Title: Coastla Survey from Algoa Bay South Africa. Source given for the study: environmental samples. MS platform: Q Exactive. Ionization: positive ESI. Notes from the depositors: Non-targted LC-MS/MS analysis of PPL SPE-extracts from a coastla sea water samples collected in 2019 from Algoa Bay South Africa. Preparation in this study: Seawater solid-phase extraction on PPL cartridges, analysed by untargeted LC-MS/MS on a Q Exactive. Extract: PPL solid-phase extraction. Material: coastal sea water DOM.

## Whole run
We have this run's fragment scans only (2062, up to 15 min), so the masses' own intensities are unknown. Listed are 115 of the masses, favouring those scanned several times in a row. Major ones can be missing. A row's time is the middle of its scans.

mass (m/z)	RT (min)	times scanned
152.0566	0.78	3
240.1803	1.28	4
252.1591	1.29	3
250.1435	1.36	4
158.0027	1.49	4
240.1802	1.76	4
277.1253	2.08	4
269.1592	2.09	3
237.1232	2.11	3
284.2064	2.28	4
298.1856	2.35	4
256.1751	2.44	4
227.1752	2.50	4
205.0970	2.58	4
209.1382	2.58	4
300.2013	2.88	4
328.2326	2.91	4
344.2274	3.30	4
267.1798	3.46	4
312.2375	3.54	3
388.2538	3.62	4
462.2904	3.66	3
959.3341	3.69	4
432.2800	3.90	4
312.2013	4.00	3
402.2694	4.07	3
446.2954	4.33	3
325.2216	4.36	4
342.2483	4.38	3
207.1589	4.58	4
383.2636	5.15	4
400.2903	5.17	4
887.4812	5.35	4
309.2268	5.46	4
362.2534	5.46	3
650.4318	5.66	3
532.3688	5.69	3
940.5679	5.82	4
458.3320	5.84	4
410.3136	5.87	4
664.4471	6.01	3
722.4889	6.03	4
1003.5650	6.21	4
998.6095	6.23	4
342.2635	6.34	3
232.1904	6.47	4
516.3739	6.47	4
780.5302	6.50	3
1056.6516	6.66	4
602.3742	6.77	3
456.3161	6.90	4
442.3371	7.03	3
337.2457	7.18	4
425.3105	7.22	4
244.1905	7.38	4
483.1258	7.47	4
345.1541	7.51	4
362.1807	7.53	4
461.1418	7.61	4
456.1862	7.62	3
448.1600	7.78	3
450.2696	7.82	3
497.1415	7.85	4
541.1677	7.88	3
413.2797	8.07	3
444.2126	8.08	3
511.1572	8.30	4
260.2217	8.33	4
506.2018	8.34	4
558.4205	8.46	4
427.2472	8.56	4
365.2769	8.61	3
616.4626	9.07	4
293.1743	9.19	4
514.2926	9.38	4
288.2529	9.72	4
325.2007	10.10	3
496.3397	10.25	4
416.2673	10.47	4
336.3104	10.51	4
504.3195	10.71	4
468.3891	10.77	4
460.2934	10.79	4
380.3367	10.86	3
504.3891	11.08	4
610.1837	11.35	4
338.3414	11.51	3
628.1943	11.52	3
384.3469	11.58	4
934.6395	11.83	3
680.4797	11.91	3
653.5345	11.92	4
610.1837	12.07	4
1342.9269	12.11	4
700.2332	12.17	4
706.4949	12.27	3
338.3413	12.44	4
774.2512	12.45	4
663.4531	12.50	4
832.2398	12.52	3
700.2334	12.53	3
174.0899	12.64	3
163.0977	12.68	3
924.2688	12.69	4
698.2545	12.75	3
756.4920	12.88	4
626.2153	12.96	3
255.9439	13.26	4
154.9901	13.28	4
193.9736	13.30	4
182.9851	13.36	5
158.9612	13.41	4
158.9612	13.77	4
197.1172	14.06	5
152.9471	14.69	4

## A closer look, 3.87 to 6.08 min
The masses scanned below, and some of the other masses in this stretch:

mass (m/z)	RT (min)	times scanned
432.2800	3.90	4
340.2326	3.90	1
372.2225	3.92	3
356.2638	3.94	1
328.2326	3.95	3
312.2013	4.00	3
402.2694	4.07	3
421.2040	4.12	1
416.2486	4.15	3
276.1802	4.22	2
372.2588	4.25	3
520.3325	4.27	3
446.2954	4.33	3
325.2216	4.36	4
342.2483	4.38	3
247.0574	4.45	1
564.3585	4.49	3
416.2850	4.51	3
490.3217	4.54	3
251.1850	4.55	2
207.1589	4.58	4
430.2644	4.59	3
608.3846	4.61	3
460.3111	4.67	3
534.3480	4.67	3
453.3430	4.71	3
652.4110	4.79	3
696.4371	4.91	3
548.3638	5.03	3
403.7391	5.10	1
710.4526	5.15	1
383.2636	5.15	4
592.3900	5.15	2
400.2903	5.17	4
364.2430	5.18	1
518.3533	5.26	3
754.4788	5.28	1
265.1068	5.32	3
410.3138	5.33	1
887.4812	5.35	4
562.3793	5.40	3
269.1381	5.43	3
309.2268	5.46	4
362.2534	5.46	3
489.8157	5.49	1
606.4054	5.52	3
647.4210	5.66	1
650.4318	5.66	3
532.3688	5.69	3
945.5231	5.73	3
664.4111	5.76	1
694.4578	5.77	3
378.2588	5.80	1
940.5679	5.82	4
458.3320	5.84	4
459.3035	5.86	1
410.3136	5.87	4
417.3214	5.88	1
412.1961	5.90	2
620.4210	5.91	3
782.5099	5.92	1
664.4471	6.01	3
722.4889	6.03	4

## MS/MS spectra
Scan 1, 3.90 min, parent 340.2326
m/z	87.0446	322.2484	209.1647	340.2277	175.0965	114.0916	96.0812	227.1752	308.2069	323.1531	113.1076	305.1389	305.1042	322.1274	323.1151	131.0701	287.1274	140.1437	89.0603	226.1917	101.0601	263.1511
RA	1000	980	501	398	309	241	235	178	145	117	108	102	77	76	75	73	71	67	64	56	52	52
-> Ion formula C15H34NO7+; adduct and structure open. Another ion of the same compound would help confirm this.

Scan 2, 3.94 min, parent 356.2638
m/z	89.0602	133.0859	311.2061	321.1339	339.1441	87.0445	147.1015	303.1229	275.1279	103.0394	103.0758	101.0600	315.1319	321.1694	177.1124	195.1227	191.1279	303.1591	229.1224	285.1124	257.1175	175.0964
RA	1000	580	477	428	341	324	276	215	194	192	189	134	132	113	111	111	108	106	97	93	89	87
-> Ion C16H38NO7+, likely [M+NH4]+ of C16H34O7; structure open. Confidence 0.87.
Peak assignments:
- 195.1227 C8H19O5+ loss of C8H19NO2
- 191.1279 C9H19O4+
- 177.1124 C8H17O4+
- 175.0964 C8H15O4+
- 147.1015 C7H15O3+
- 133.0859 C6H13O3+
- 103.0758 C5H11O2+
- 103.0394 C4H7O3+
- 101.0600 C5H9O2+
- 89.0602 C4H9O2+
- 87.0445 C4H7O2+

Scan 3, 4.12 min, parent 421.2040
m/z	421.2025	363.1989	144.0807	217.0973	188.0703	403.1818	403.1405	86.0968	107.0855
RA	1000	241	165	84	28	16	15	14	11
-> Low-mass fragments fit 144.0807 C10H10N+, 86.0968 C5H12N+. Formula: undetermined. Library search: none.

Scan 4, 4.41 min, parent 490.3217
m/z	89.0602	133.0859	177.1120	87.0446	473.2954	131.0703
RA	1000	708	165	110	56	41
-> Likely COCCOCCOCCOCCOCCOCCOCCOCCOCCOCCO (C21H44O11, [M+NH4]+). Confidence 0.73.
Peak assignments:
- 473.2954 C21H45O11+ loss of NH3
- 177.1120 C8H17O4+
- 133.0859 C6H13O3+
- 131.0703 C6H11O3+
- 89.0602 C4H9O2+
- 87.0446 C4H7O2+
Possible structures for C21H44O11 [M+NH4]+ (probability):
- 0.73 COCCOCCOCCOCCOCCOCCOCCOCCOCCOCCO
- 0.27 not listed

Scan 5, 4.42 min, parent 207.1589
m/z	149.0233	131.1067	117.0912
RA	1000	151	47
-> Ion C10H23O4+, likely [M+H]+ of C10H22O4; structure open. Much of the strong signal is not assigned to this ion.

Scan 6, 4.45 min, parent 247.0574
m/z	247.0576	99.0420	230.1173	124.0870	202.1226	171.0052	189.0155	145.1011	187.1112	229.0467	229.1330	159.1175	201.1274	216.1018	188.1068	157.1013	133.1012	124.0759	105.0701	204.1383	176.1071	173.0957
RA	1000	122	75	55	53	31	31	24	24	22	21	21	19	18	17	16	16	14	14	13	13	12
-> Tentative composition C6H16O8P+. This spectrum alone may not be enough to confirm it.

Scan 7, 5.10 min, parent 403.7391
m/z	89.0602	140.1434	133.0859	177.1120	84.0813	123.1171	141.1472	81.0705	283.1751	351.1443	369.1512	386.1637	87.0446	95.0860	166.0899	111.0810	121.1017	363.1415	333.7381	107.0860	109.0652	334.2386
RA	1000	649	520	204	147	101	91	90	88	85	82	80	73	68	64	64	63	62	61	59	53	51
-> Low-mass fragments fit 140.1434 C9H18N+, 133.0859 C6H13O3+, 123.1171 C9H15+, 121.1017 C9H13+, 111.0810 C7H11O+, 109.0652 C7H9O+, 107.0860 C8H11+, 95.0860 C7H11+, 89.0602 C4H9O2+, 87.0446 C4H7O2+, 84.0813 C5H10N+, 81.0705 C6H9+. Possible markers: 133.0859 (polyethylene glycol unit), 89.0602 (polyethylene glycol unit). Formula: undetermined. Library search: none.

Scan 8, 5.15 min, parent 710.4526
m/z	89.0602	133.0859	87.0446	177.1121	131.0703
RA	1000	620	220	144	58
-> Ion C31H68NO16+, likely [M+NH4]+ of C31H64O16; structure open. Confidence 0.86.
Peak assignments:
- 177.1121 C8H17O4+
- 133.0859 C6H13O3+
- 131.0703 C6H11O3+
- 89.0602 C4H9O2+
- 87.0446 C4H7O2+
Possible structures for C31H64O16 [M+NH4]+ (probability):
- 0.15 COCCOCCOCCOCCOCCOCCOCCOCCOCCOCCOCCOCCOCCOCCOCCO
- 0.03 OCCOCCOCCOCCOCCOCCOCCCOCCOCCOCCOCCOCCOCCOCCOCCO (in silico)
- 0.03 CC(COCCOCCOCCOCCOCCOCCOCCO)OCCOCCOCCOCCOCCOCCOCCO (in silico)
- 0.03 OCCOCCOCCOCCOCCOCCOCCOCCCOCCOCCOCCOCCOCCOCCOCCO (in silico)
- 0.76 not listed

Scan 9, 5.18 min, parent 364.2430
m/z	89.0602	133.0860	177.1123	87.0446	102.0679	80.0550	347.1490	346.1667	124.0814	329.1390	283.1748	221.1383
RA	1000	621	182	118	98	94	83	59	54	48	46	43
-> Low-mass fragments fit 133.0860 C6H13O3+, 89.0602 C4H9O2+, 87.0446 C4H7O2+. Possible markers: 133.0860 (polyethylene glycol unit), 89.0602 (polyethylene glycol unit). Formula: undetermined. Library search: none.

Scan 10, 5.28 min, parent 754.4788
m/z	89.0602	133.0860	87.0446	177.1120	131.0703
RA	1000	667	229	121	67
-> Tentatively OCCCOCCOCCOCCOCCOCCOCCOCCOCCOCCOCCOCCOCCOCCOCCOCCO or a related isomer (C33H68O17, [M+NH4]+). Confidence 0.51.
Peak assignments:
- 177.1120 C8H17O4+
- 133.0860 C6H13O3+
- 131.0703 C6H11O3+
- 89.0602 C4H9O2+
- 87.0446 C4H7O2+

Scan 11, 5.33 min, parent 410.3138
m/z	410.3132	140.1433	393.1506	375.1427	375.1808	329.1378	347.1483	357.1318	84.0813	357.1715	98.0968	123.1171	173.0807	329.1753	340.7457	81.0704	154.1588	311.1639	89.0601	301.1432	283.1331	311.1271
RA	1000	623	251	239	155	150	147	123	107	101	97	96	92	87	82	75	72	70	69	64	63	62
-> Low-mass fragments fit 140.1433 C9H18N+, 123.1171 C9H15+, 98.0968 C6H12N+, 89.0601 C4H9O2+, 84.0813 C5H10N+, 81.0704 C6H9+. Possible markers: 84.0813 (lysine or pipecolate immonium). Formula: undetermined. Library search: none.

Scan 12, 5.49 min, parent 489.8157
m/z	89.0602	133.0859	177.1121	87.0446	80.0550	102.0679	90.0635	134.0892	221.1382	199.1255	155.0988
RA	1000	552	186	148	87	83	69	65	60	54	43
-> Low-mass fragments fit 133.0859 C6H13O3+, 89.0602 C4H9O2+, 87.0446 C4H7O2+. Possible markers: 133.0859 (polyethylene glycol unit), 89.0602 (polyethylene glycol unit). Formula: undetermined. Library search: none.

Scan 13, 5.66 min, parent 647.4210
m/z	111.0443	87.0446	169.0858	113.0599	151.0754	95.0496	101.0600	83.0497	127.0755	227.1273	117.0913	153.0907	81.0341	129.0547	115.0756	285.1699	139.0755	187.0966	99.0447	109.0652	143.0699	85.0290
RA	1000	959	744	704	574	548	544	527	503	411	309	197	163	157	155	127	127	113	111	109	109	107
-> Ranked ion formulas (unconfirmed): C30H63O14+, score 0.89. The first would be C30H62O14 as [M+H]+. Assuming C30H63O14+: assigned ions: 285.1699 C15H25O5+, 187.0966 C9H15O4+, 169.0858 C9H13O3+, 153.0907 C9H13O2+, 151.0754 C9H11O2+, 143.0699 C7H11O3+, 139.0755 C8H11O2+, 129.0547 C6H9O3+, 127.0755 C7H11O2+, 117.0913 C6H13O2+, 115.0756 C6H11O2+, 113.0599 C6H9O2+, 111.0443 C6H7O2+, 109.0652 C7H9O+, 101.0600 C5H9O2+, 99.0447 C5H7O2+, 95.0496 C6H7O+, 87.0446 C4H7O2+, 85.0290 C4H5O2+, 83.0497 C5H7O+, 81.0341 C5H5O+. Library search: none.

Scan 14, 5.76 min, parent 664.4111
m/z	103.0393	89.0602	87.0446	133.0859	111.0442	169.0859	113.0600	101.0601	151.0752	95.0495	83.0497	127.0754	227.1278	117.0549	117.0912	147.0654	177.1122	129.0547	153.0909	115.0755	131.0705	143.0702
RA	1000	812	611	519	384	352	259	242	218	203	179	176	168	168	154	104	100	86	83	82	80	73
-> Low-mass fragments fit 147.0654 C6H11O4+, 143.0702 C7H11O3+, 133.0859 C6H13O3+, 131.0705 C6H11O3+, 129.0547 C6H9O3+, 127.0754 C7H11O2+, 117.0912 C6H13O2+, 117.0549 C5H9O3+, 115.0755 C6H11O2+, 113.0600 C6H9O2+, 111.0442 C6H7O2+, 103.0393 C4H7O3+, 101.0601 C5H9O2+, 95.0495 C6H7O+, 89.0602 C4H9O2+, 87.0446 C4H7O2+, 83.0497 C5H7O+. Possible markers: 133.0859 (polyethylene glycol unit), 89.0602 (polyethylene glycol unit). Ranked ion formulas (unconfirmed): C29H62NO15+, score 0.36. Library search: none.

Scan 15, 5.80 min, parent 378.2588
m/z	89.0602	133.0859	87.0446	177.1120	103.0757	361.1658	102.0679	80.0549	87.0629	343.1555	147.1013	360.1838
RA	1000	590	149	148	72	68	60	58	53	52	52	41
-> Low-mass fragments fit 133.0859 C6H13O3+, 103.0757 C5H11O2+, 89.0602 C4H9O2+, 87.0446 C4H7O2+. Possible markers: 133.0859 (polyethylene glycol unit), 89.0602 (polyethylene glycol unit). Formula: undetermined. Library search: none.

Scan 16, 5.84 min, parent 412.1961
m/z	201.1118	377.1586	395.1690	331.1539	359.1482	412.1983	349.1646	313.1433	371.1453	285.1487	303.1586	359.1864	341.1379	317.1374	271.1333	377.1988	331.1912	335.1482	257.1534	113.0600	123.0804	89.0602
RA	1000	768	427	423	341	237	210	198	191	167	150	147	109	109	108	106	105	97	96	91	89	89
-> Ion C20H30NO8+, likely [M+NH4]+ of C20H26O8; structure open.

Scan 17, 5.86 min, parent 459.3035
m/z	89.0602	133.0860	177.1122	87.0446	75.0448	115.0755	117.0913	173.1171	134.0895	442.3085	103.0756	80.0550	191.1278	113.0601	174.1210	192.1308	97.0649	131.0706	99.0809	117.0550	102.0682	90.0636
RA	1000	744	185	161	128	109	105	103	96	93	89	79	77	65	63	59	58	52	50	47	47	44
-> Low-mass fragments fit 133.0860 C6H13O3+, 131.0706 C6H11O3+, 117.0913 C6H13O2+, 115.0755 C6H11O2+, 113.0601 C6H9O2+, 103.0756 C5H11O2+, 97.0649 C6H9O+, 89.0602 C4H9O2+, 87.0446 C4H7O2+. Possible markers: 133.0860 (polyethylene glycol unit), 89.0602 (polyethylene glycol unit). Formula: undetermined. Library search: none.

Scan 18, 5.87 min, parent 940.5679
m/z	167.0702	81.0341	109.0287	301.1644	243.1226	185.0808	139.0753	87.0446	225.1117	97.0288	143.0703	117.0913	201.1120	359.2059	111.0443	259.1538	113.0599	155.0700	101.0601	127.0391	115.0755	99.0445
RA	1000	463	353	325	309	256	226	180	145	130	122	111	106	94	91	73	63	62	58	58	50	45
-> Low-mass fragments fit 143.0703 C7H11O3+, 127.0391 C6H7O3+, 117.0913 C6H13O2+, 115.0755 C6H11O2+, 113.0599 C6H9O2+, 111.0443 C6H7O2+, 109.0287 C6H5O2+, 101.0601 C5H9O2+, 97.0288 C5H5O2+, 87.0446 C4H7O2+, 81.0341 C5H5O+. Formula: undetermined. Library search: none.

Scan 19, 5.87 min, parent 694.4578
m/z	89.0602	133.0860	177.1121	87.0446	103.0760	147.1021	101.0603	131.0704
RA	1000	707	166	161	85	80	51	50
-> Ion C31H68NO15+, likely [M+NH4]+ of C31H64O15; structure open. Confidence 0.85. Likely class: Organooxygen compounds.
Peak assignments:
- 177.1121 C8H17O4+
- 147.1021 C7H15O3+
- 133.0860 C6H13O3+
- 131.0704 C6H11O3+
- 103.0760 C5H11O2+
- 101.0603 C5H9O2+
- 89.0602 C4H9O2+
- 87.0446 C4H7O2+

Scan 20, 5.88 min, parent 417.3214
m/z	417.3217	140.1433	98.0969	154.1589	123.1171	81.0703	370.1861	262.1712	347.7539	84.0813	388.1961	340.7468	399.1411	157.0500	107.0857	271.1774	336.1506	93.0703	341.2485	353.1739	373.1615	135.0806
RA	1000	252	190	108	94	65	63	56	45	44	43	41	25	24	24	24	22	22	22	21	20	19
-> Low-mass fragments fit 157.0500 C7H9O4+, 154.1589 C10H20N+, 140.1433 C9H18N+, 135.0806 C9H11O+, 123.1171 C9H15+, 107.0857 C8H11+, 98.0969 C6H12N+, 93.0703 C7H9+, 84.0813 C5H10N+, 81.0703 C6H9+. Possible markers: 84.0813 (lysine or pipecolate immonium). Ranked ion formulas (unconfirmed): C24H41N4O2+, score 0.21. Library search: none.

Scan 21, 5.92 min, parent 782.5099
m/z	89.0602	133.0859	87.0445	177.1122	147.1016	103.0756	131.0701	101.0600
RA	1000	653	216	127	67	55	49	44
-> Tentative composition C35H76NO17+. Confidence 0.63.
Peak assignments:
- 177.1122 C8H17O4+
- 147.1016 C7H15O3+
- 133.0859 C6H13O3+
- 131.0701 C6H11O3+
- 103.0756 C5H11O2+
- 101.0600 C5H9O2+
- 89.0602 C4H9O2+
- 87.0445 C4H7O2+

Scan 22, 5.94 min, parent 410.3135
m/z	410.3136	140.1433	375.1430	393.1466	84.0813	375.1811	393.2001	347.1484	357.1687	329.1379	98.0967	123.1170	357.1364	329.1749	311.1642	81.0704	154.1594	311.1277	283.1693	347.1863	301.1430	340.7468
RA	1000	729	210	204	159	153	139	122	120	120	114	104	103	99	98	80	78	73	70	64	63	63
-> Low-mass fragments fit 154.1594 C10H20N+, 140.1433 C9H18N+, 123.1170 C9H15+, 98.0967 C6H12N+, 84.0813 C5H10N+, 81.0704 C6H9+. Possible markers: 84.0813 (lysine or pipecolate immonium). Formula: undetermined. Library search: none.

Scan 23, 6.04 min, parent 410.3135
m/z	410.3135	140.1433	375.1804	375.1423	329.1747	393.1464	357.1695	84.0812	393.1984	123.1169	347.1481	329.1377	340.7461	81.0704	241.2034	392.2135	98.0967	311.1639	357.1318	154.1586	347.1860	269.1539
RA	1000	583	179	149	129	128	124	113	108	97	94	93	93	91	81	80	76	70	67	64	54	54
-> Low-mass fragments fit 140.1433 C9H18N+, 123.1169 C9H15+, 98.0967 C6H12N+, 84.0812 C5H10N+, 81.0704 C6H9+. Possible markers: 84.0812 (lysine or pipecolate immonium). Formula: undetermined. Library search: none.

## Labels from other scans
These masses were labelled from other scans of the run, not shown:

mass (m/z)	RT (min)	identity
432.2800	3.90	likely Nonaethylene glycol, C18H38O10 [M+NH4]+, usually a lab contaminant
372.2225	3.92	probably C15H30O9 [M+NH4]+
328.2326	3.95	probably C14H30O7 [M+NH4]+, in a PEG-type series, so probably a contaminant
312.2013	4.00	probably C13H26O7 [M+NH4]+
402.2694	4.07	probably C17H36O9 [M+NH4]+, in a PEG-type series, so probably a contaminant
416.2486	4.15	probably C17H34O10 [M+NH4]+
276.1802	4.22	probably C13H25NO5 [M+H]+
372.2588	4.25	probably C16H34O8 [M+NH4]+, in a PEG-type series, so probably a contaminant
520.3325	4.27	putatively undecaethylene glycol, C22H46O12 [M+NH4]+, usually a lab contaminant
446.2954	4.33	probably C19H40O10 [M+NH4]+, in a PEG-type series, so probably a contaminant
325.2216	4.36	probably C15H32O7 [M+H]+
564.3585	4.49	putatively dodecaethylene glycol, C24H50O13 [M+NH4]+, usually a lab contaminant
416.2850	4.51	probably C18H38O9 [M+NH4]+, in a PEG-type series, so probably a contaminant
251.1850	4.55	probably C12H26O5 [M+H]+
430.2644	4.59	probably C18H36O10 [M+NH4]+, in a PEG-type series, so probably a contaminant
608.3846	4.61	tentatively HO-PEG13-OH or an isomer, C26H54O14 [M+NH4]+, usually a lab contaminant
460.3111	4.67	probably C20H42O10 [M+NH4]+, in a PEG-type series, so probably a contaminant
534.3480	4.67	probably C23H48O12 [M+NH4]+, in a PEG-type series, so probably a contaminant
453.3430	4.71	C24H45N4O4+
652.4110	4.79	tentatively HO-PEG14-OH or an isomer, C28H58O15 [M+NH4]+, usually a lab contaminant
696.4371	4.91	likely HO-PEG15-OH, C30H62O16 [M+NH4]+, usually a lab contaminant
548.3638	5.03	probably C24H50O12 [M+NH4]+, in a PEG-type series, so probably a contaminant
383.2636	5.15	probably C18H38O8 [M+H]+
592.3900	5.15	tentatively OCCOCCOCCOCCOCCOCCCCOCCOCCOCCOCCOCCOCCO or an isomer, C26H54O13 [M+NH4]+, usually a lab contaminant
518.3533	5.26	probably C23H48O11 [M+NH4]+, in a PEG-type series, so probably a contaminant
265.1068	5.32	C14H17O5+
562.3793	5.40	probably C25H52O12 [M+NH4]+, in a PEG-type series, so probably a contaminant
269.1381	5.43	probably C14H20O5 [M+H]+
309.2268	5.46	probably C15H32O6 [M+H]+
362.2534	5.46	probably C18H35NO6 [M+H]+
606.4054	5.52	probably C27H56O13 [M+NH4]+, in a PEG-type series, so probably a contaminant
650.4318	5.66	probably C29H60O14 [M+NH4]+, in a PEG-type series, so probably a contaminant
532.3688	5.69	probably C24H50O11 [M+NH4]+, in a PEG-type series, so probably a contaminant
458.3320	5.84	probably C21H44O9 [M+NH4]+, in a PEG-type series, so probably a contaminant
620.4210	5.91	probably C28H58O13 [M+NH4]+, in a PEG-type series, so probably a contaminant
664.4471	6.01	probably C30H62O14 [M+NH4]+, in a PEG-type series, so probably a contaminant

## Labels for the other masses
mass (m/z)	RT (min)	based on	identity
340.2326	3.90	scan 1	probably C15H34NO7+
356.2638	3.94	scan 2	probably C16H34O7 [M+NH4]+
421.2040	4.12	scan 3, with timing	probably [M+Na]+ of the molecule that gives 416.2486 (C17H34O10)
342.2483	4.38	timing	probably [M+NH4]+ of the molecule that gives 325.2216 (C15H32O7)
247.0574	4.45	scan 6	tentatively C6H16O8P+
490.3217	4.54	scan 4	likely COCCOCCOCCOCCOCCOCCOCCOCCOCCOCCO, C21H44O11 [M+NH4]+, usually a lab contaminant
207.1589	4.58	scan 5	probably C10H22O4 [M+H]+ (the spectrum may be mixed)
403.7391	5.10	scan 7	unassigned
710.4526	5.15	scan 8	probably C31H64O16 [M+NH4]+, in a PEG-type series, so probably a contaminant
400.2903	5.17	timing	probably [M+NH4]+ of the molecule that gives 383.2636 (C18H38O8)
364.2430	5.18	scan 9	unassigned
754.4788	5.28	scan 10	tentatively OCCCOCCOCCOCCOCCOCCOCCOCCOCCOCCOCCOCCOCCOCCOCCOCCO or an isomer, C33H68O17 [M+NH4]+, usually a lab contaminant
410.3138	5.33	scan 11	unassigned
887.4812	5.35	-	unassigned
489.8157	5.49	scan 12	unassigned
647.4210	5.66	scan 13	unassigned
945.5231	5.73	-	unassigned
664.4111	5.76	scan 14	unassigned
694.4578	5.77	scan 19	probably C31H64O15 [M+NH4]+, in a PEG-type series, so probably a contaminant
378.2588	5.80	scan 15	unassigned
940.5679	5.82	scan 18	unassigned
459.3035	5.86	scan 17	unassigned
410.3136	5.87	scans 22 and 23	unassigned
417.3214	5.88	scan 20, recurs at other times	unassigned (perhaps background, or a peak's tail)
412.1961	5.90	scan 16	probably C20H26O8 [M+NH4]+
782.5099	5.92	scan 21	tentatively C35H76NO17+, in a PEG-type series, so probably a contaminant
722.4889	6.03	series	probably a PEG-type polymer or detergent, one of a series 44.026 Da apart in neutral mass

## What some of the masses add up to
- At 4.15 min, 2 masses probably come from one molecule, C17H34O10: 416.2486 [M+NH4]+ and 421.2040 [M+Na]+.
- At 4.36 min, 2 masses probably come from one molecule, C15H32O7: 325.2216 [M+H]+ and 342.2483 [M+NH4]+.
- At 5.15 min, 2 masses probably come from one molecule, C18H38O8: 383.2636 [M+H]+ and 400.2903 [M+NH4]+.